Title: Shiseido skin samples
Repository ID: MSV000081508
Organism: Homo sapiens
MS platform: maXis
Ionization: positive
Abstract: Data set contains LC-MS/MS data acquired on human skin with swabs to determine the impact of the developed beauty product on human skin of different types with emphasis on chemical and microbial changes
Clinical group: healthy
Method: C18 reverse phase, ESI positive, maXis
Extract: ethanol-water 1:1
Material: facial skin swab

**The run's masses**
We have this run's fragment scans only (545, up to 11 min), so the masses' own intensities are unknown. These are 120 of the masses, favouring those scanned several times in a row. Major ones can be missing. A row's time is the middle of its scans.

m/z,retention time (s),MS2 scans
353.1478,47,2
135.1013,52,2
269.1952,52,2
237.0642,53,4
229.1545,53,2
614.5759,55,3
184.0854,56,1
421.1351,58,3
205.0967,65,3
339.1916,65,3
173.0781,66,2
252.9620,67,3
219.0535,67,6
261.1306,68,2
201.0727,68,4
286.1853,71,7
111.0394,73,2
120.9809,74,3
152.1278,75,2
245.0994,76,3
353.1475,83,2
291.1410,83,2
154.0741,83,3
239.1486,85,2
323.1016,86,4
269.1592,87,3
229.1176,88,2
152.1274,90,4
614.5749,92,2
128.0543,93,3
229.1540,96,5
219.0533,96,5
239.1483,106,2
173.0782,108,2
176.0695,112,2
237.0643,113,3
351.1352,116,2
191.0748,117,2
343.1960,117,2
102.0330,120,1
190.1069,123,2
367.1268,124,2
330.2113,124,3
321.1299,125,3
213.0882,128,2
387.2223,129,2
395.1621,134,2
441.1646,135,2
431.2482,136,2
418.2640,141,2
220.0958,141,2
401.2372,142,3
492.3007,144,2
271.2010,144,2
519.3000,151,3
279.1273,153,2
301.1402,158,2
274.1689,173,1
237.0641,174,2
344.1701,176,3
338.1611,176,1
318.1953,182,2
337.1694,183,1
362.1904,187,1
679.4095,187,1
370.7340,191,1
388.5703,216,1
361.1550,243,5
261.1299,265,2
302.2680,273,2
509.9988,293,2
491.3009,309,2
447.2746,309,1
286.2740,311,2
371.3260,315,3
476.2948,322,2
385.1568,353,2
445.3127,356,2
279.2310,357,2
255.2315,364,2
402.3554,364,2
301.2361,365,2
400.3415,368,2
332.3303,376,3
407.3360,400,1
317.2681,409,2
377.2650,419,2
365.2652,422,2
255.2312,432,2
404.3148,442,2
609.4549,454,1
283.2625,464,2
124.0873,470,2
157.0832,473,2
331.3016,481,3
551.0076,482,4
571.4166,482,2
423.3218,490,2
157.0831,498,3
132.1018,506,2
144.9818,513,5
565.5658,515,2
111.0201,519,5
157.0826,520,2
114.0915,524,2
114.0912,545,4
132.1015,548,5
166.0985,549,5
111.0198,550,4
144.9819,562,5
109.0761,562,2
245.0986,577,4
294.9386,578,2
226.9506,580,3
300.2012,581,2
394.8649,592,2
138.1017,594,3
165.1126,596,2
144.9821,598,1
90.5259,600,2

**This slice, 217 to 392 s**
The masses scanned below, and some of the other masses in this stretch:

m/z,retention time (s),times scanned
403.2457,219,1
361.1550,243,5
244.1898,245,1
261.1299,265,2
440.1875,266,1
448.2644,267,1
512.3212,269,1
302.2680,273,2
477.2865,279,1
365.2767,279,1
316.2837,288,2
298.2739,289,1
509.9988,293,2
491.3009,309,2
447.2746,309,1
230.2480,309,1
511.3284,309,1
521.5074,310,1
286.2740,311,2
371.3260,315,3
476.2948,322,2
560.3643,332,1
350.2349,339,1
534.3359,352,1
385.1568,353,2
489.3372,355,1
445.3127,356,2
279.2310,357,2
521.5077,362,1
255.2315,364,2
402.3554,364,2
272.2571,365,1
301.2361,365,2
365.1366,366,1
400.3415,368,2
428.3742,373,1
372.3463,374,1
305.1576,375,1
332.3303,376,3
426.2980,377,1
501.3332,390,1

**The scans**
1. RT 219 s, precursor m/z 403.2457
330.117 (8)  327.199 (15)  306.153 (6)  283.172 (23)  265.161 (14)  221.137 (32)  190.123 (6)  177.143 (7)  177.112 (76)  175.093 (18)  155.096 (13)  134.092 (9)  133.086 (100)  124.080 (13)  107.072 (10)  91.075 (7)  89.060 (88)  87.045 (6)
Small ions: 91.075 C4H11O2+, 89.060 C4H9O2+, 87.045 C4H7O2+.

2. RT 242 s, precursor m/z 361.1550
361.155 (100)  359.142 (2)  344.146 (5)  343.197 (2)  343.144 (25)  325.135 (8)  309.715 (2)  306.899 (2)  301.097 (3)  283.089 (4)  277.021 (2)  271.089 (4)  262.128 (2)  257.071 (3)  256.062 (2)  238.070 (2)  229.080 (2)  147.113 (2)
Likely nadifloxacin, CC1CCc2c(N3CCC(O)CC3)c(F)cc3c(=O)c(C(=O)O)cn1c23 (C19H21FN2O4, [M+H]+). Confidence 0.78. Likely class: Quinolines and derivatives.
Ranked candidates for C19H21FN2O4 [M+H]+:
- nadifloxacin, CC1CCc2c(N3CCC(O)CC3)c(F)cc3c(=O)c(C(=O)O)cn1c23, p=78%
- CC1CCc2c(N3CCC(O)CC3)ccc3c(=O)c(C(=O)O)c(F)n1c23, p=8%
- something else, p=14%
Fragment ions:
- 147.113 C6H15N2O2+
- 229.080 C13H10FN2O+
- 256.062 C14H10NO4+
- 257.071 C14H10FN2O2+
- 271.089 C15H12FN2O2+ (C4H10O2 lost)
- 283.089 C16H12FN2O2+
- 301.097 C16H14FN2O3+ (C3H8O lost)
- 325.135 C19H18FN2O2+ (2 H2O lost)
- 343.144 C19H20FN2O3+ (H2O lost)
- 361.155 C19H22FN2O4+ (precursor)

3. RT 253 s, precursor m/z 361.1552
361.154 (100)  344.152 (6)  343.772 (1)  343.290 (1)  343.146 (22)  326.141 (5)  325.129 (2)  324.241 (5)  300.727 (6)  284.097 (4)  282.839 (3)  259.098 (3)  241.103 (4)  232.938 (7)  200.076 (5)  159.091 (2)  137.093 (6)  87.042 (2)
Likely nadifloxacin, CC1CCc2c(N3CCC(O)CC3)c(F)cc3c(=O)c(C(=O)O)cn1c23 (C19H21FN2O4, [M+H]+). Confidence 0.71. Likely class: Quinolines and derivatives.
Ranked candidates for C19H21FN2O4 [M+H]+:
- nadifloxacin, CC1CCc2c(N3CCC(O)CC3)c(F)cc3c(=O)c(C(=O)O)cn1c23, p=71%
- something else, p=29%
Fragment ions:
- 137.093 C4H13N2O3+
- 241.103 C16H14FO+
- 259.098 C15H15O4+
- 326.141 C19H20NO4+ (H2FN lost)
- 343.146 C19H20FN2O3+ (H2O lost)
- 361.154 C19H22FN2O4+ (precursor)

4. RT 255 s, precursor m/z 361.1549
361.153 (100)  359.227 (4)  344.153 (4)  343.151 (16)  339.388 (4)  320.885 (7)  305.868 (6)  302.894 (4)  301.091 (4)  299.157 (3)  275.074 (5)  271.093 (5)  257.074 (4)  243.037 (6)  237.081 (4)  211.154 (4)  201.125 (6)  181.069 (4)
Best ion formula, uncertain: C19H22FN2O4+.

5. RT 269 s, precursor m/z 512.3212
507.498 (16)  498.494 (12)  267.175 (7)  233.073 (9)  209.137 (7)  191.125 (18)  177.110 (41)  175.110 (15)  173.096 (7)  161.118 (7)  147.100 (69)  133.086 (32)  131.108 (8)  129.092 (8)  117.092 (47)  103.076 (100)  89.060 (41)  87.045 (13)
Small ions: 89.060 C4H9O2+, 87.045 C4H7O2+.

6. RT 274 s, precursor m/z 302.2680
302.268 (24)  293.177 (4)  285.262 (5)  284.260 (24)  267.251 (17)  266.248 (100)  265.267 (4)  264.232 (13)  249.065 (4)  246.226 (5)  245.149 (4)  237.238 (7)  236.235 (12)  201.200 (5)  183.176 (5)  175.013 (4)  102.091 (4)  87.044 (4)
Tentatively the lipid SPB 17:1;O3 (C17H35NO3, [M+H]+). Confidence 0.64.
Fragment ions:
- 183.176 C12H23O+
- 236.235 C16H30N+
- 266.248 C17H32NO+ (2 H2O lost)
- 284.260 C17H34NO2+ (H2O lost)
- 302.268 C17H36NO3+ (precursor)

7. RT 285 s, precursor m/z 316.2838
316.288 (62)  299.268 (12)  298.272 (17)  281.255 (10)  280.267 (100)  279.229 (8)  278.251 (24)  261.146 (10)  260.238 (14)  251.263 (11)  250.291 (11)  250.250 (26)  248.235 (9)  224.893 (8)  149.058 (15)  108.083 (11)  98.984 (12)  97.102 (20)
Best ion formula, uncertain: C18H38NO3+. Confidence 0.59.
Ranked candidates for C18H37NO3 [M+H]+:
- Prosopine, CC(O)CCCCCCCCCCC1CCC(O)C(CO)N1, p=10%
- CCCCCCCCCCCCCC(O)CC(=O)NCCO (in silico), p=4%
- something else, p=86%
Fragment ions:
- 97.102 C7H13+
- 248.235 C17H30N+
- 280.267 C18H34NO+ (2 H2O lost)
- 298.272 C18H36NO2+ (H2O lost)
- 316.288 C18H38NO3+ (precursor)

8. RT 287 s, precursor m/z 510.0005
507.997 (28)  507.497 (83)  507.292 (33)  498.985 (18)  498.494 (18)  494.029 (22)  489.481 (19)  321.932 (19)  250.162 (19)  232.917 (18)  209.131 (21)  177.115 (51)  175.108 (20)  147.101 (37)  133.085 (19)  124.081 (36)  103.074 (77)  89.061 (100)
Small ions: 89.061 C4H9O2+.

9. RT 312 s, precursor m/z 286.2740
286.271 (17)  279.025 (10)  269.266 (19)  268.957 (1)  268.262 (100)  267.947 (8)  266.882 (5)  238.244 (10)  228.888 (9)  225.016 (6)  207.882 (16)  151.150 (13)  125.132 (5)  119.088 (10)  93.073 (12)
Best ion formula, uncertain: C17H36NO2+. Confidence 0.87.
Ranked candidates for C17H35NO2 [M+H]+:
- 3-dehydro-15-methylhexadecasphinganine, CC(C)CCCCCCCCCCCC(=O)C(N)CO, p=11%
- something else, p=89%
Fragment ions:
- 125.132 C9H17+
- 151.150 C11H19+
- 268.262 C17H34NO+ (H2O lost)
- 286.271 C17H36NO2+ (precursor)

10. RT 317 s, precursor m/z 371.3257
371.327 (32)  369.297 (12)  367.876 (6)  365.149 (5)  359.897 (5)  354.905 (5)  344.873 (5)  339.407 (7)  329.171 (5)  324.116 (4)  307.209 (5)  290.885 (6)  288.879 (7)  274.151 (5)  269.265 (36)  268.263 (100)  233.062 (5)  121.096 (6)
Best ion formula, uncertain: C21H43N2O3+. This scan alone may not settle the call. Confidence 0.79.
Fragment ions:
- 121.096 C4H13N2O2+
- 268.263 C17H34NO+
- 371.327 C21H43N2O3+ (precursor)

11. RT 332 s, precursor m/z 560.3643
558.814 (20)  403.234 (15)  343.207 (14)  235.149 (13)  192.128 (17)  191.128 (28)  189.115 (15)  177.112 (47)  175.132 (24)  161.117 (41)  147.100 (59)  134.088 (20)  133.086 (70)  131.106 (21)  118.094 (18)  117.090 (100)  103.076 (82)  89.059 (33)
Best ion formula, uncertain: C25H54NO12+. Confidence 0.58.
Ranked candidates for C25H53NO12 [M+H]+:
- COCCOCCOCCOCCOCCOCCOCCOCCOCCOCCOCCOCCN, p=43%
- something else, p=57%
Fragment ions:
- 89.059 C4H9O2+
- 103.076 C5H11O2+
- 117.090 C6H13O2+
- 131.106 C7H15O2+
- 133.086 C6H13O3+
- 147.100 C7H15O3+
- 161.117 C8H17O3+
- 175.132 C9H19O3+
- 177.112 C8H17O4+
- 191.128 C9H19O4+
- 235.149 C18H19+

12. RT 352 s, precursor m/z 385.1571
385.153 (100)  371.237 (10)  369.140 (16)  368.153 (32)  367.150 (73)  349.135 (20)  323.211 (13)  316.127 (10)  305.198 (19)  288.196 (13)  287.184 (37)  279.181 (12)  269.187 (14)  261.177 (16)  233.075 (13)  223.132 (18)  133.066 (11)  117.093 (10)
Neutral losses: 2 H2O to 349.135, SO3 to 305.198.

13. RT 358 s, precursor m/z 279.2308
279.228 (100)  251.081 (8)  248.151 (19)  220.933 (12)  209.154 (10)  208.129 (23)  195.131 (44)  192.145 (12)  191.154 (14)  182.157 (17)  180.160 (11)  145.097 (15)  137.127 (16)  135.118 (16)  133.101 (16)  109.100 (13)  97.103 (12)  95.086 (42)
Small ions: 135.118 C10H15+, 97.103 C7H13+.

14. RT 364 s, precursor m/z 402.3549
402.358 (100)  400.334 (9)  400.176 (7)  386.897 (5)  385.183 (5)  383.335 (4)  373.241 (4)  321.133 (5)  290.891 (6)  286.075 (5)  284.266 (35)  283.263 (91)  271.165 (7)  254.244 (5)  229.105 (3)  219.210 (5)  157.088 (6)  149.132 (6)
[M]+ of C23H48NO4; a weak lead is 2-hexadecanoyloxyethyl-bis(2-hydroxyethyl)-methylazanium, CCCCCCCCCCCCCCCC(=O)OCC[N+](C)(CCO)CCO or something close to it. This scan alone may not settle the call. Confidence 0.64.
Fragment ions:
- 149.132 C11H17+
- 157.088 C8H13O3+
- 219.210 C16H27+
- 283.263 C18H35O2+
- 402.358 C23H48NO4+ (precursor)

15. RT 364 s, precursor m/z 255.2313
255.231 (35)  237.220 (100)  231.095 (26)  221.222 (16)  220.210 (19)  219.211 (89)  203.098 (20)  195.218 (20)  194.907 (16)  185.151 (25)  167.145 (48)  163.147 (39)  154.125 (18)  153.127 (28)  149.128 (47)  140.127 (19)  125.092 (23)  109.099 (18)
C16H31O2+; most likely C16H30O2 as [M+H]+. No structure assigned. Some main peaks are unassigned, so the spectrum may be mixed.

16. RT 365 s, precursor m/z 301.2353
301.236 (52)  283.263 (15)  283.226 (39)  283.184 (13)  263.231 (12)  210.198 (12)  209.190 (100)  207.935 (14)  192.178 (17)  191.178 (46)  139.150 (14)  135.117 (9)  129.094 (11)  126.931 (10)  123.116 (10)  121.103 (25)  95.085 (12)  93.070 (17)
C17H33O4+; most likely C17H32O4 as [M+H]+. No structure assigned. Confidence 0.81. Likely class: Glycerolipids.
Fragment ions:
- 93.070 C7H9+
- 95.085 C7H11+
- 121.103 C9H13+
- 123.116 C9H15+
- 135.117 C10H15+
- 191.178 C14H23+
- 209.190 C14H25O+ (C3H8O3 lost)
- 283.226 C17H31O3+ (H2O lost)
- 301.236 C17H33O4+ (precursor)

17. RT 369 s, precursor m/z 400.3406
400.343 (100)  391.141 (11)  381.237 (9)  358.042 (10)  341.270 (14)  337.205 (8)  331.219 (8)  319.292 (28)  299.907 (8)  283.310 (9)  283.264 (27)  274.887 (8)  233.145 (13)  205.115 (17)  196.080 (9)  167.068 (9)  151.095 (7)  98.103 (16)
Best ion formula, uncertain: C23H46NO4+. This scan alone may not settle the call.

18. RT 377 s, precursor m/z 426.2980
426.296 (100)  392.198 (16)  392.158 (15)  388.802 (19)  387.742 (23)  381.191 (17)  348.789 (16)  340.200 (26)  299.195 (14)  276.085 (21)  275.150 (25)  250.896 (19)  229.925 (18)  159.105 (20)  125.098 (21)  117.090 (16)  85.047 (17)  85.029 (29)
Best ion formula, uncertain: C25H41NNaO3+. This ion alone may not settle the call.

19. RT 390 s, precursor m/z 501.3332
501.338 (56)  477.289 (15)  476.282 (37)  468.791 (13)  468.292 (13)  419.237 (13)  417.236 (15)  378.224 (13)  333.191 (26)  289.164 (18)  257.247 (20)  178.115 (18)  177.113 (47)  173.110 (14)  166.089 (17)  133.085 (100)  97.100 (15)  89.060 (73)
Small ions: 97.100 C7H13+, 89.060 C4H9O2+.

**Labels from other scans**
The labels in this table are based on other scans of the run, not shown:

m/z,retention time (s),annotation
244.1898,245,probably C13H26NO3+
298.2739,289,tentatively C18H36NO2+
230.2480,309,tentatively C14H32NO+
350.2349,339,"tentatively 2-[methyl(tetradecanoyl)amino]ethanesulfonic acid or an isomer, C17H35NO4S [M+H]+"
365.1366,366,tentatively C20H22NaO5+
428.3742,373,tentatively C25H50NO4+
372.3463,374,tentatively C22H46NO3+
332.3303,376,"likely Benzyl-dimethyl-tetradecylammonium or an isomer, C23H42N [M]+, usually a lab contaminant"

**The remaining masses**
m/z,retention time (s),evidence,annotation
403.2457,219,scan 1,unlabelled
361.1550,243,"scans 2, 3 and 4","likely nadifloxacin, C19H21FN2O4 [M+H]+"
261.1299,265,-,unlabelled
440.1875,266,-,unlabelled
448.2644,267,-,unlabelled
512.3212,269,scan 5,unlabelled
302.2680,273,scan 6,"tentatively SPB 17:1;O3, C17H35NO3 [M+H]+"
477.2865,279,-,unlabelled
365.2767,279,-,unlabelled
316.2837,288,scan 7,tentatively C18H38NO3+
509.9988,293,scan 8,unlabelled
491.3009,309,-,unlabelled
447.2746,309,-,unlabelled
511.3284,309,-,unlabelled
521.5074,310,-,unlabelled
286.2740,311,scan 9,tentatively C17H36NO2+
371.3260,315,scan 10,tentatively C21H43N2O3+
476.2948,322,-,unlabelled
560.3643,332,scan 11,tentatively C25H54NO12+
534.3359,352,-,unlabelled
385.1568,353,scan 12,unlabelled
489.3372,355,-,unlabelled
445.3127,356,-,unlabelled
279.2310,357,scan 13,unlabelled
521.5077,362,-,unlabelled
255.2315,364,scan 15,probably C16H30O2 [M+H]+ (the spectrum may be mixed)
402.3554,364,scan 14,"tentatively 2-hexadecanoyloxyethyl-bis(2-hydroxyethyl)-methylazanium or an isomer, C23H48NO4 [M]+, usually a lab contaminant"
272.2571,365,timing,probably [M+NH4]+ of the molecule that gives 255.2315 (C16H30O2)
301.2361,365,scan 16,probably C17H32O4 [M+H]+
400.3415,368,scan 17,tentatively C23H46NO4+
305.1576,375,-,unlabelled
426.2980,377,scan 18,tentatively C25H41NNaO3+
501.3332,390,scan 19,unlabelled

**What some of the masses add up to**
- At 364 s, 2 masses probably come from one molecule, C16H30O2: 255.2315 [M+H]+ and 272.2571 [M+NH4]+.